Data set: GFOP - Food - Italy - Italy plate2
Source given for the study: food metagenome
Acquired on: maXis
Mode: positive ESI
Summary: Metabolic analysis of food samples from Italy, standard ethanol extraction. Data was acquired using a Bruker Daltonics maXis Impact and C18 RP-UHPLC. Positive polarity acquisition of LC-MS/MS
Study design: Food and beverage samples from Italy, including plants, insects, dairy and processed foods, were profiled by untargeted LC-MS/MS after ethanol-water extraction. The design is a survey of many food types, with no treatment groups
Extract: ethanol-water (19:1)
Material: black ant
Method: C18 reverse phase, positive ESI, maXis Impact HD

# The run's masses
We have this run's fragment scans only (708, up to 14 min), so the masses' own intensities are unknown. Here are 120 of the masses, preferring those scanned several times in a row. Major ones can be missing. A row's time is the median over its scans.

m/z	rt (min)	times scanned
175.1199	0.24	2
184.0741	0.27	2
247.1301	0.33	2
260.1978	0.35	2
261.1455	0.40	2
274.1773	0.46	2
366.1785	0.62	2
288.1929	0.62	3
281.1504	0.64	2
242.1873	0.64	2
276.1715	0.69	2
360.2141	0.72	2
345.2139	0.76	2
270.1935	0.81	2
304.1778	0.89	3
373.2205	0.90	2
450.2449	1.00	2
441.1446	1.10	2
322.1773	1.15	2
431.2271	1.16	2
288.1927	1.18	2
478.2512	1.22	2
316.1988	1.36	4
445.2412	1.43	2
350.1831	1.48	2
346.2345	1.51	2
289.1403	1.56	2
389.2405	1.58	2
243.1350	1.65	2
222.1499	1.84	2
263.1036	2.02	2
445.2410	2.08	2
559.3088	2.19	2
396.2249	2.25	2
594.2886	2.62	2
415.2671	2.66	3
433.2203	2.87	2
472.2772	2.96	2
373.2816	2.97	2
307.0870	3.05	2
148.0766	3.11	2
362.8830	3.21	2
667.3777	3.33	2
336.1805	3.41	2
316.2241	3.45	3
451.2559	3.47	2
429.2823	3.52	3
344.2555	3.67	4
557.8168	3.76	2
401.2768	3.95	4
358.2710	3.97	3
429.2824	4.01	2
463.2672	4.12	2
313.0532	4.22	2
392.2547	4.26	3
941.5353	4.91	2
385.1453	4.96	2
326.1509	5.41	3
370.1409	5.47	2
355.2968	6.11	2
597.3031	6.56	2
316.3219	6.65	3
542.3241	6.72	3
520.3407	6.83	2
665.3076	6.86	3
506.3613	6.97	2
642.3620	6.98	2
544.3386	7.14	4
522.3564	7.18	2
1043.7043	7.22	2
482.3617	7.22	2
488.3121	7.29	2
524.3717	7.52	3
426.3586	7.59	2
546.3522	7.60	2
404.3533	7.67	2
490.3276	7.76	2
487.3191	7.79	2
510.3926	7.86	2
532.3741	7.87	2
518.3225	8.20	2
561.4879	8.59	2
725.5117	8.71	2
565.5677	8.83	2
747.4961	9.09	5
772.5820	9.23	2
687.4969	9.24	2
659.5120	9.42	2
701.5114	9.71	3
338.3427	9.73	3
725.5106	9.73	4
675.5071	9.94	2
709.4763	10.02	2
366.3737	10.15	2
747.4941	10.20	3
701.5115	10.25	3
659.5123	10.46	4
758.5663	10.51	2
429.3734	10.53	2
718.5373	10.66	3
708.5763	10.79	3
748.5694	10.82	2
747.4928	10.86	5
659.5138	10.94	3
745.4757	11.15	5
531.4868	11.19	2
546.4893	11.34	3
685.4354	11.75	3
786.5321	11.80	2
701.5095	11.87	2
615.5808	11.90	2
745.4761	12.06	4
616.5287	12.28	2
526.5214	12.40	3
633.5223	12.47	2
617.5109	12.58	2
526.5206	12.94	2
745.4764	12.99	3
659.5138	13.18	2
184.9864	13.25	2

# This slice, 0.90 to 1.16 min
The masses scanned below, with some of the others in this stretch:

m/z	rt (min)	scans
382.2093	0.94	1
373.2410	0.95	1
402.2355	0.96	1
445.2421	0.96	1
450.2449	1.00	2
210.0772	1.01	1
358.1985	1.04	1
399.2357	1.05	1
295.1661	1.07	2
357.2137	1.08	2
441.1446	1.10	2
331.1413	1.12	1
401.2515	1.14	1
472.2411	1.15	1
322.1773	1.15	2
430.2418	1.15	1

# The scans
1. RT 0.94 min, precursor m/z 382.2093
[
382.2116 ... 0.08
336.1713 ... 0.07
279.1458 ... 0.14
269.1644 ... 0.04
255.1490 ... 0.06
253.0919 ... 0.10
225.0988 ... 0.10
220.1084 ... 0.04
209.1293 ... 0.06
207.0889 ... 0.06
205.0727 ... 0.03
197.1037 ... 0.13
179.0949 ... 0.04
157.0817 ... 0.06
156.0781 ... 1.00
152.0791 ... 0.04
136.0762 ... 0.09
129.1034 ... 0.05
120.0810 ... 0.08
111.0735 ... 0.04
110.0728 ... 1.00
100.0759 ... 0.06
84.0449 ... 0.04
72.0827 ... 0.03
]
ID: Ion formula probably C17H28N5O5+.
Peaks: 100.0759: C5H10NO+ | 110.0728: C5H8N3+ | 120.0810: C8H10N+ | 129.1034: C6H13N2O+ | 136.0762: C8H10NO+ | 156.0781: C6H10N3O2+ | 207.0889: C9H11N4O2+ | 209.1293: C11H17N2O2+ | 225.0988: C9H13N4O3+ | 279.1458: C13H19N4O3+ | 382.2116: C17H28N5O5+ precursor

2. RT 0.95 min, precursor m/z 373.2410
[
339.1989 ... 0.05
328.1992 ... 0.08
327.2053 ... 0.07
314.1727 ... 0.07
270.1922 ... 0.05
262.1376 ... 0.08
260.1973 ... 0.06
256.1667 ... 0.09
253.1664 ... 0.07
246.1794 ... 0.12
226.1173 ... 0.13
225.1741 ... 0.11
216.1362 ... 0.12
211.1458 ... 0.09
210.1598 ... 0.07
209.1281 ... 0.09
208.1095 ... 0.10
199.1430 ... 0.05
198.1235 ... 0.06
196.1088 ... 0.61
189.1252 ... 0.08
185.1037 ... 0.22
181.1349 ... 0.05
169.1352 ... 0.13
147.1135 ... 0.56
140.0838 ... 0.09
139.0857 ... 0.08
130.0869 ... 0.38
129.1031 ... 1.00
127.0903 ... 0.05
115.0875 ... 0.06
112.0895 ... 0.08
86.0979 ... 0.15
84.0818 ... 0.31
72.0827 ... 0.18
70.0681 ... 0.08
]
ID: By mass alone: 169.1352 C9H17N2O+, 147.1135 C6H15N2O2+, 129.1031 C6H13N2O+, 115.0875 C5H11N2O+, 84.0818 C5H10N+.

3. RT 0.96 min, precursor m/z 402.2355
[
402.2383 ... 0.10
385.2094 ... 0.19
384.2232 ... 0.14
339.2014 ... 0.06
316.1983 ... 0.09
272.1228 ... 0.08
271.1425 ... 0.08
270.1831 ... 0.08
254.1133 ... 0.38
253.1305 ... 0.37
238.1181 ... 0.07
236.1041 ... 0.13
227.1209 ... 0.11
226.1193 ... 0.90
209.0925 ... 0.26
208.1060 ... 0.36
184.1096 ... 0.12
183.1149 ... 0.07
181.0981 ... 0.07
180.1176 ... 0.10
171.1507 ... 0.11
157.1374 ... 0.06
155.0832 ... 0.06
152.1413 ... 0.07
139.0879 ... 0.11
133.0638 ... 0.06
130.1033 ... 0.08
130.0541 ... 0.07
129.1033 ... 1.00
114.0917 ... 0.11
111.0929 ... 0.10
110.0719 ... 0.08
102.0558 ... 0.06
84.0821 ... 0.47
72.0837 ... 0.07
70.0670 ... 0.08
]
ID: Ion formula probably C17H32N5O6+.
Peaks: 84.0821: C5H10N+ | 102.0558: C4H8NO2+ | 110.0719: C5H8N3+ | 111.0929: C6H11N2+ | 114.0917: C6H12NO+ | 129.1033: C6H13N2O+ | 139.0879: C7H11N2O+ | 155.0832: C7H11N2O2+ | 171.1507: C9H19N2O+ | 181.0981: C9H13N2O2+ | 183.1149: C9H15N2O2+ | 184.1096: C8H14N3O2+ | 208.1060: C5H14N5O4+ | 209.0925: C8H11N5O2+• | 226.1193: C10H16N3O3+ | 253.1305: C11H17N4O3+ | 270.1831: C13H24N3O3+ | 271.1425: C11H19N4O4+ | 385.2094: C17H29N4O6+ loss of NH3 | 402.2383: C17H32N5O6+ precursor

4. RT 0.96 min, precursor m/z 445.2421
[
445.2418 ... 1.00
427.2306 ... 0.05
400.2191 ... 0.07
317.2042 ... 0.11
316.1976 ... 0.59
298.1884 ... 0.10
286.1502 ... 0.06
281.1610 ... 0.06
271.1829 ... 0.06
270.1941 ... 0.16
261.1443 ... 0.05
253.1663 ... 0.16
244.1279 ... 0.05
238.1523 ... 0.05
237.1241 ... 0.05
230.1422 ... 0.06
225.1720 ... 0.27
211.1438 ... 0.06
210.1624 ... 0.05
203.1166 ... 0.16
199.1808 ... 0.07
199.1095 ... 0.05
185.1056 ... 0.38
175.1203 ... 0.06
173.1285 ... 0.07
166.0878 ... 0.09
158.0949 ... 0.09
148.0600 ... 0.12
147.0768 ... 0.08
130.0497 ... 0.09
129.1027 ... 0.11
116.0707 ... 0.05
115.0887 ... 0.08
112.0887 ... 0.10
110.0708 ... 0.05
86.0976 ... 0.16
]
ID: By mass alone: 147.0768 C5H11N2O3+, 116.0707 C5H10NO2+, 86.0976 C5H12N+.

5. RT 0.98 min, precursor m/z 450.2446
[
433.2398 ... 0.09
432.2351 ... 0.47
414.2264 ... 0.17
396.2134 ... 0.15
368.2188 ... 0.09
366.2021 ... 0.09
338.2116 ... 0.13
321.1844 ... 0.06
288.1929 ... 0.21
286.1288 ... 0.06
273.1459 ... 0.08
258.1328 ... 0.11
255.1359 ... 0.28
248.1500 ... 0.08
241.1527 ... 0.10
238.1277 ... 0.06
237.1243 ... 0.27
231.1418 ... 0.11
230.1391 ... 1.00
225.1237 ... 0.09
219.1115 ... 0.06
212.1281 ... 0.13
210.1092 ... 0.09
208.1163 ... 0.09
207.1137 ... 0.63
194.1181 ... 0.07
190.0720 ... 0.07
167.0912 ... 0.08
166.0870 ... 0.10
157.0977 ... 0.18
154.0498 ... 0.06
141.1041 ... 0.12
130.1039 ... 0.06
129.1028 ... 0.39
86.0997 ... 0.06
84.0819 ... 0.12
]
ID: Precursor loses H2O to 432.2351, 2 H2O to 414.2264, 3 H2O to 396.2134, C6H10O5 to 288.1929. By mass alone: 84.0819 C5H10N+.

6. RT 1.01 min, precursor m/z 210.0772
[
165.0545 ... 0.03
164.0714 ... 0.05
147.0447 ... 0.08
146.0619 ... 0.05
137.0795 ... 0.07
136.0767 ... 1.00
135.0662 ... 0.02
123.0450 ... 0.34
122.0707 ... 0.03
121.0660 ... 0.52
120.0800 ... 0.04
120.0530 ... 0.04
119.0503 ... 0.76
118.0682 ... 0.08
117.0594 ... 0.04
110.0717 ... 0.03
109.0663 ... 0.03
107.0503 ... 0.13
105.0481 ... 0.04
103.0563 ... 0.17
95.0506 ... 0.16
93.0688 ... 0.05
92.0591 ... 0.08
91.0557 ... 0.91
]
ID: Tentatively N-Formyl-tyrosine, O=CNC(Cc1ccc(O)cc1)C(=O)O (C10H11NO4, [M+H]+). Class: Carboxylic acids and derivatives.
Peaks: 91.0557: C7H7+ | 95.0506: C6H7O+ | 107.0503: C7H7O+ | 119.0503: C8H7O+ loss of C2H5NO3 | 121.0660: C8H9O+ loss of C2H3NO3 | 123.0450: C7H7O2+ loss of C3H5NO2 | 136.0767: C8H10NO+ loss of C2H2O3 | 146.0619: C9H8NO+ loss of CH2O2 + H2O | 147.0447: C9H7O2+ loss of CH5NO2 | 164.0714: C9H10NO2+ loss of CH2O2
Candidates for C10H11NO4 [M+H]+, with the chance of each: N-Formyl-tyrosine, O=CNC(Cc1ccc(O)cc1)C(=O)O (0.61) | [5-(2-formamidoethyl)-2-hydroxyphenyl] formate, O=CNCCc1ccc(O)c(OC=O)c1 (0.04) | other (0.35)

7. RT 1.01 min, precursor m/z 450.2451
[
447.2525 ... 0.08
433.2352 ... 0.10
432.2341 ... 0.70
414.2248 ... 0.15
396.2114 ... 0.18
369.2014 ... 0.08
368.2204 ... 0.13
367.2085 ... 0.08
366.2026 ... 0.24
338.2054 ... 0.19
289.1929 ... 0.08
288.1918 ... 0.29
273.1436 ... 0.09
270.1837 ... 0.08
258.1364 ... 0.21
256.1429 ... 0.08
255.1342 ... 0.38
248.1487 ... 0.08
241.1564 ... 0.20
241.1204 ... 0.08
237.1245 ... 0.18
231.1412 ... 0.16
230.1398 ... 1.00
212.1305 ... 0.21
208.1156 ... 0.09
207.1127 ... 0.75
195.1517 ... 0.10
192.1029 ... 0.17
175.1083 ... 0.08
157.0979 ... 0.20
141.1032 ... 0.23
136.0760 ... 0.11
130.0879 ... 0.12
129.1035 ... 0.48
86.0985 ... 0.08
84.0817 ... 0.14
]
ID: Precursor loses 2 H2O to 414.2248, C6H10O5 to 288.1918. By mass alone: 130.0879 C6H12NO2+, 129.1035 C6H13N2O+, 84.0817 C5H10N+.

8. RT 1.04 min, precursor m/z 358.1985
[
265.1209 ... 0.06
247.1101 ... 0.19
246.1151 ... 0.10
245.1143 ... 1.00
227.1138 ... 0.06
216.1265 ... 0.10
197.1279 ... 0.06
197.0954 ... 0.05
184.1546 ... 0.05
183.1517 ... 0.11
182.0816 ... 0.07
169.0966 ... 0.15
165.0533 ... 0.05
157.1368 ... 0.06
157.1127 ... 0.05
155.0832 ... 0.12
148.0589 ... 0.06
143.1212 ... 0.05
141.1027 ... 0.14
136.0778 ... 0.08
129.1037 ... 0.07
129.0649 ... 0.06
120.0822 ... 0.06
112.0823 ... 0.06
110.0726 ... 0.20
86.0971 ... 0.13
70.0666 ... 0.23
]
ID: [M+H]+ of C16H27N3O6; a weak lead is Ile-Pro-Glu, CCC(C)C(N)C(=O)N1CCCC1C(=O)NC(CCC(=O)O)C(=O)O or something close to it.
Peaks: 70.0666: C4H8N+ | 86.0971: C5H12N+ | 110.0726: C5H8N3+ | 120.0822: C8H10N+ | 129.1037: C6H13N2O+ | 141.1027: C7H13N2O+ | 155.0832: C7H11N2O2+ | 182.0816: C9H12NO3+ | 216.1265: C13H16N2O+• | 245.1143: C10H17N2O5+ | 247.1101: C13H15N2O3+ | 265.1209: C13H17N2O4+
Candidates for C16H27N3O6 [M+H]+, with the chance of each: Ile-Pro-Glu, CCC(C)C(N)C(=O)N1CCCC1C(=O)NC(CCC(=O)O)C(=O)O (0.15) | Leu-Pro-Glu, CC(C)CC(N)C(=O)N1CCCC1C(=O)NC(CCC(=O)O)C(=O)O (0.10) | CCC(C)C(N)C(=O)N1CCCC1C(=O)NC(C(=O)O)C(C)C(=O)O (in silico) (0.04) | CCC(C)C(N)C(=O)N1CCCC1C(=O)NC(CC(=O)O)C(=O)OC (in silico) (0.03) | other (0.68)

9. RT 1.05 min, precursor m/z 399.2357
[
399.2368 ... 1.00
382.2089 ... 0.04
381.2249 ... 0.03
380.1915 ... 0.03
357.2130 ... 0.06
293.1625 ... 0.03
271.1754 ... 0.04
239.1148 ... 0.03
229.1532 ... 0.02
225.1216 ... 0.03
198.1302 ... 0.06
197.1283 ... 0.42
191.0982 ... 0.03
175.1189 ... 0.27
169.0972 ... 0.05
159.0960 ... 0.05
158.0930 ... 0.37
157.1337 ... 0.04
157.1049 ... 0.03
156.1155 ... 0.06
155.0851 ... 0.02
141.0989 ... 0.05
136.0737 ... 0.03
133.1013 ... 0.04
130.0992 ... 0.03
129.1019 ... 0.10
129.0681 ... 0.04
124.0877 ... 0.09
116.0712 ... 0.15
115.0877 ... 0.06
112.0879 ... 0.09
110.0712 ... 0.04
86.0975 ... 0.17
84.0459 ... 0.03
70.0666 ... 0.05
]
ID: C17H31N6O5+; most likely C17H30N6O5 as [M+H]+. No structure assigned. Class: Polypeptides.
Peaks: 70.0666: C4H8N+ | 84.0459: C4H6NO+ | 86.0975: C5H12N+ | 110.0712: C5H8N3+ | 112.0879: C5H10N3+ | 115.0877: C5H11N2O+ | 116.0712: C5H10NO2+ | 124.0877: C6H10N3+ | 130.0992: C5H12N3O+ | 133.1013: C10H13+ | 158.0930: C6H12N3O2+ | 169.0972: C6H11N5O+• | 197.1283: C8H15N5O+• | 225.1216: C6H17N4O5+ | 239.1148: C10H15N4O3+ | 271.1754: C7H23N6O5+ | 293.1625: C14H21N4O3+ | 399.2368: C17H31N6O5+ precursor
Candidates for C17H30N6O5 [M+H]+, with the chance of each: CC(C)CC(NC(=O)C1CCC(=O)N1)C(=O)NC(CCCN=C(N)N)C(=O)O (0.45) | Pyroglutamylisoleucylarginine, CCC(C)C(NC(=O)C1CCC(=O)N1)C(=O)NC(CCCN=C(N)N)C(=O)O (0.12) | other (0.43)

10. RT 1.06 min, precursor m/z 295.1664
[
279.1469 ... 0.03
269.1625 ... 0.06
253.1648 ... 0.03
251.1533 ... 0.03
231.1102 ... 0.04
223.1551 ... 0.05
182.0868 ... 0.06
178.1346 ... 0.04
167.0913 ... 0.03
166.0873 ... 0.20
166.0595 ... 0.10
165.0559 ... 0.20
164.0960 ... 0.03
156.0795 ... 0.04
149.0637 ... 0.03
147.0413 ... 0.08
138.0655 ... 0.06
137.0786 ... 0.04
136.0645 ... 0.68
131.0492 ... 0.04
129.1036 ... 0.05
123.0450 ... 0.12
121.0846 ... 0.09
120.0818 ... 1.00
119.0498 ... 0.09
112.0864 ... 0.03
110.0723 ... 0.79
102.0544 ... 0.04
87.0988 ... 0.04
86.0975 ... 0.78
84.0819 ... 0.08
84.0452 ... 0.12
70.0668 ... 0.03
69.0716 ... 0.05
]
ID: C15H23N2O4+; most likely C15H22N2O4 as [M+H]+. No structure assigned. Class: Carboxylic acids and derivatives.
Peaks: 84.0452: C4H6NO+ | 84.0819: C5H10N+ | 86.0975: C5H12N+ | 119.0498: C8H7O+ | 120.0818: C8H10N+ | 123.0450: C7H7O2+ | 129.1036: C6H13N2O+ | 136.0645: C7H8N2O+• | 147.0413: C4H7N2O4+ | 165.0559: C9H9O3+ | 166.0873: C9H12NO2+
Candidates for C15H22N2O4 [M+H]+, with the chance of each: H-Leu-Tyr-OH, CC(C)CC(N)C(=O)NC(Cc1ccc(O)cc1)C(=O)O (0.12) | Ile-Tyr, CCC(C)C(N)C(=O)NC(Cc1ccc(O)cc1)C(=O)O (0.03) | other (0.85)

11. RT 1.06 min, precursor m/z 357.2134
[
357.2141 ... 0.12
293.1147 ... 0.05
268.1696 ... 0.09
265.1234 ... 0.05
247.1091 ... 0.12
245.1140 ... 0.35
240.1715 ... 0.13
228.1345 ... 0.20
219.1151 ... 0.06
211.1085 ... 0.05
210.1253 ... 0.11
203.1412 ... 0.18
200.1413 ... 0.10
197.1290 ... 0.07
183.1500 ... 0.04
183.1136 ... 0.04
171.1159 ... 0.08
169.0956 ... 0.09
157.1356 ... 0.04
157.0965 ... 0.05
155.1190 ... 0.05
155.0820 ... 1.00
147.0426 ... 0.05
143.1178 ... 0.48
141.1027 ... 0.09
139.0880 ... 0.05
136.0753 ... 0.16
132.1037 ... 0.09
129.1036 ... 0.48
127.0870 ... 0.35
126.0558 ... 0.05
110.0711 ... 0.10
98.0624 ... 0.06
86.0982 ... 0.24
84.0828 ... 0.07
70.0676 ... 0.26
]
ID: C16H29N4O5+; most likely C16H28N4O5 as [M+H]+. No structure assigned.
Peaks: 110.0711: C5H8N3+ | 126.0558: C6H8NO2+ | 127.0870: C6H11N2O+ | 129.1036: C6H13N2O+ | 132.1037: C6H14NO2+ | 136.0753: C6H8N4+• | 139.0880: C7H11N2O+ | 141.1027: C7H13N2O+ | 155.0820: C7H11N2O2+ | 155.1190: C8H15N2O+ | 157.1356: C8H17N2O+ | 183.1136: C9H15N2O2+ | 183.1500: C10H19N2O+ | 197.1290: C10H17N2O2+ | 200.1413: C9H18N3O2+ | 203.1412: C9H19N2O3+ | 210.1253: C10H16N3O2+ | 211.1085: C10H15N2O3+ | 240.1715: C12H22N3O2+ | 245.1140: C10H17N2O5+ | 247.1091: C13H15N2O3+ | 357.2141: C16H29N4O5+ precursor

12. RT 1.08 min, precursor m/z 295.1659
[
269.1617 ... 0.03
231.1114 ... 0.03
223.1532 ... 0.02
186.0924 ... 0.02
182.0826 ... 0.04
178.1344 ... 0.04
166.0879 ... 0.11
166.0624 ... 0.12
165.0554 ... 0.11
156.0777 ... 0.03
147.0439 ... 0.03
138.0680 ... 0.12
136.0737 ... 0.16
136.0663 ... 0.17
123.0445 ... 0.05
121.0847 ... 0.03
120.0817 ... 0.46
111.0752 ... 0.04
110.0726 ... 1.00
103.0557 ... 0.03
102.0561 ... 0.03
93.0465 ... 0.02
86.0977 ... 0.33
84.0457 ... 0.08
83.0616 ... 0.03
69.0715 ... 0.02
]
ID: Likely H-Leu-Tyr-OH, CC(C)CC(N)C(=O)NC(Cc1ccc(O)cc1)C(=O)O or a close isomer (C15H22N2O4, [M+H]+).
Peaks: 84.0457: C4H6NO+ | 86.0977: C5H12N+ | 120.0817: C8H10N+ | 123.0445: C7H7O2+ | 138.0680: C8H10O2+• | 165.0554: C9H9O3+ | 166.0879: C9H12NO2+ | 182.0826: C9H12NO3+
Candidates for C15H22N2O4 [M+H]+, with the chance of each: H-Leu-Tyr-OH, CC(C)CC(N)C(=O)NC(Cc1ccc(O)cc1)C(=O)O (0.11) | 2-(6-aminohexanoylamino)-3-(4-hydroxyphenyl)propanoic acid, NCCCCCC(=O)NC(Cc1ccc(O)cc1)C(=O)O (0.05) | other (0.84)

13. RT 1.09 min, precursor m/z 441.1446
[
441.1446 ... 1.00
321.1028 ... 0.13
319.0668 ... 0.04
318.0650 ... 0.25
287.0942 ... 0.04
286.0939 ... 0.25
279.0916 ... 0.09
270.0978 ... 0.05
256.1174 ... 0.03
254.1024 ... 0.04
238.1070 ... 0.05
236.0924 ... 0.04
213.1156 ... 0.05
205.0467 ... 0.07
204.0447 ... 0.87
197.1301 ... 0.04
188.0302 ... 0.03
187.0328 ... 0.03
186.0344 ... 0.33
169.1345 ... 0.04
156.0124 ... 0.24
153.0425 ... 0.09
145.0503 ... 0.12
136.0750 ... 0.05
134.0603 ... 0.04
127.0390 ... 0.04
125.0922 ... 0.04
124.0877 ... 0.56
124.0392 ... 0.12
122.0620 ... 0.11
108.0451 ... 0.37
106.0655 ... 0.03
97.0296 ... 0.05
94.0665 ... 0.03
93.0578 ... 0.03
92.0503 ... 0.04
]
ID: Tentatively Cc1cc(C)nc(NS(=O)(=O)c2ccc(NC3OC(CO)C(O)C(O)C3O)cc2)n1 (C18H24N4O7S, [M+H]+).
Peaks: 92.0503: C6H6N+ | 97.0296: C5H5O2+ | 108.0451: C6H6NO+ | 124.0877: C6H10N3+ | 134.0603: C8H8NO+ | 145.0503: C6H9O4+ | 153.0425: C5H5N4O2+ | 156.0124: C6H6NO2S+ | 169.1345: C9H17N2O+ | 197.1301: C10H17N2O2+ | 204.0447: C6H10N3O3S+ | 213.1156: C12H13N4+ | 254.1024: C16H16NS+ | 279.0916: C11H19O6S+ | 286.0939: C12H16NO7+ | 441.1446: C18H25N4O7S+ precursor
Candidates for C18H24N4O7S [M+H]+, with the chance of each: Cc1cc(C)nc(NS(=O)(=O)c2ccc(NC3OC(CO)C(O)C(O)C3O)cc2)n1 (0.63) | other (0.37)

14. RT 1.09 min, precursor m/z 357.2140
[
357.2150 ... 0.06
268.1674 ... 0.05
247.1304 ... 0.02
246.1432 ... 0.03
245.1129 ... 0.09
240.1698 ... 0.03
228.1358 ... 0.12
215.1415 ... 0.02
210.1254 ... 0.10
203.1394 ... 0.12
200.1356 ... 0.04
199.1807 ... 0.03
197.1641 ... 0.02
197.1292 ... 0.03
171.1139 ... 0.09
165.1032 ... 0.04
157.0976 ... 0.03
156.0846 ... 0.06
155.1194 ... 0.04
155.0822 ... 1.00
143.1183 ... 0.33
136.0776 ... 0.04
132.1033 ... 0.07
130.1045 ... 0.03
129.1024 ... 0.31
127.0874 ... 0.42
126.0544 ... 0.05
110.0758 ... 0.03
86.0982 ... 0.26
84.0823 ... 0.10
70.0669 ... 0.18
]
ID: Ion formula probably C16H29N4O5+. Class: Polypeptides. May be an in-source fragment.
Peaks: 84.0823: C5H10N+ | 127.0874: C6H11N2O+ | 129.1024: C6H13N2O+ | 132.1033: C6H14NO2+ | 143.1183: C7H15N2O+ | 155.0822: C7H11N2O2+ | 155.1194: C8H15N2O+ | 171.1139: C8H15N2O2+ | 210.1254: C10H16N3O2+ | 228.1358: C10H18N3O3+ | 268.1674: C13H22N3O3+ loss of C3H7NO2 | 357.2150: C16H29N4O5+ precursor

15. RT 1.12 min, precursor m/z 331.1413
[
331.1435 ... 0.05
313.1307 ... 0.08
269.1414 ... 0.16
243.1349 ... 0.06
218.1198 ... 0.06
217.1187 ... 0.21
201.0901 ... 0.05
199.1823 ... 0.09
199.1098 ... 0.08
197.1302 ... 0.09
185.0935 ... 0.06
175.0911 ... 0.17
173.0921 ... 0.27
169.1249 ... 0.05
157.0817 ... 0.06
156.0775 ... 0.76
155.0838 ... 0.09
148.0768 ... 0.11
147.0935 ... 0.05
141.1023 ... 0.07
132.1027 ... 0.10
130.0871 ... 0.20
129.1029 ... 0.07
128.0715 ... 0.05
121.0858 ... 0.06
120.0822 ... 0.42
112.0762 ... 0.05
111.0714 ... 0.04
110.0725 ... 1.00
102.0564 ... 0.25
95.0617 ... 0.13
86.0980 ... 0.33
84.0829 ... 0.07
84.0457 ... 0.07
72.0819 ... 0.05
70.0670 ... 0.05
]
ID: C16H19N4O4+; most likely C16H18N4O4 as [M+H]+. No structure assigned.
Peaks: 72.0819: C4H10N+ | 84.0457: C4H6NO+ | 86.0980: C5H12N+ | 95.0617: C5H7N2+ | 102.0564: C4H8NO2+ | 110.0725: C5H8N3+ | 120.0822: C8H10N+ | 128.0715: C6H10NO2+ | 129.1029: C6H13N2O+ | 130.0871: C6H12NO2+ | 132.1027: C6H14NO2+ | 141.1023: C7H13N2O+ | 147.0935: C9H11N2+ | 148.0768: C9H10NO+ | 156.0775: C6H10N3O2+ | 185.0935: C8H13N2O3+ | 199.1098: C9H15N2O3+ | 269.1414: C15H17N4O+ loss of CH2O3 | 313.1307: C16H17N4O3+ loss of H2O | 331.1435: C16H19N4O4+ precursor
Candidates for C16H18N4O4 [M+H]+, with the chance of each: O=C(Cc1ccccc1)NCC(=O)NC(Cc1cnc[nH]1)C(=O)O (0.16) | CC(=O)Nc1ccc(CC(=O)NC(Cc2cnc[nH]2)C(=O)O)cc1 (0.11) | O=CNC(Cc1ccccc1)C(=O)NC(Cc1cnc[nH]1)C(=O)O (in silico) (0.06) | O=C(CCNC(=O)c1ccccc1)NC(Cc1cnc[nH]1)C(=O)O (0.03) | other (0.64)

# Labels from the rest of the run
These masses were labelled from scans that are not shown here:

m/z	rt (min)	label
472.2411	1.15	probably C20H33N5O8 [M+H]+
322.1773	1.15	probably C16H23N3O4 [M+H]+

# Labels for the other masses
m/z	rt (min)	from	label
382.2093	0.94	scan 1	tentatively C17H28N5O5+
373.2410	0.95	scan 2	unlabelled
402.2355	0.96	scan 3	tentatively C17H32N5O6+
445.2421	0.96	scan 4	unlabelled
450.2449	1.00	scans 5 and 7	unlabelled
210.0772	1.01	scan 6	tentatively N-Formyl-tyrosine, C10H11NO4 [M+H]+
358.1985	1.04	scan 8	tentatively Ile-Pro-Glu or an isomer, C16H27N3O6 [M+H]+
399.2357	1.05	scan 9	probably C17H30N6O5 [M+H]+
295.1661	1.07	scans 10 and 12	likely H-Leu-Tyr-OH or an isomer, C15H22N2O4 [M+H]+
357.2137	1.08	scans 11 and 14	probably C16H28N4O5 [M+H]+
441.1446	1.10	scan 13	tentatively Cc1cc(C)nc(NS(=O)(=O)c2ccc(NC3OC(CO)C(O)C(O)C3O)cc2)n1, C18H24N4O7S [M+H]+
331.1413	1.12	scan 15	probably C16H18N4O4 [M+H]+
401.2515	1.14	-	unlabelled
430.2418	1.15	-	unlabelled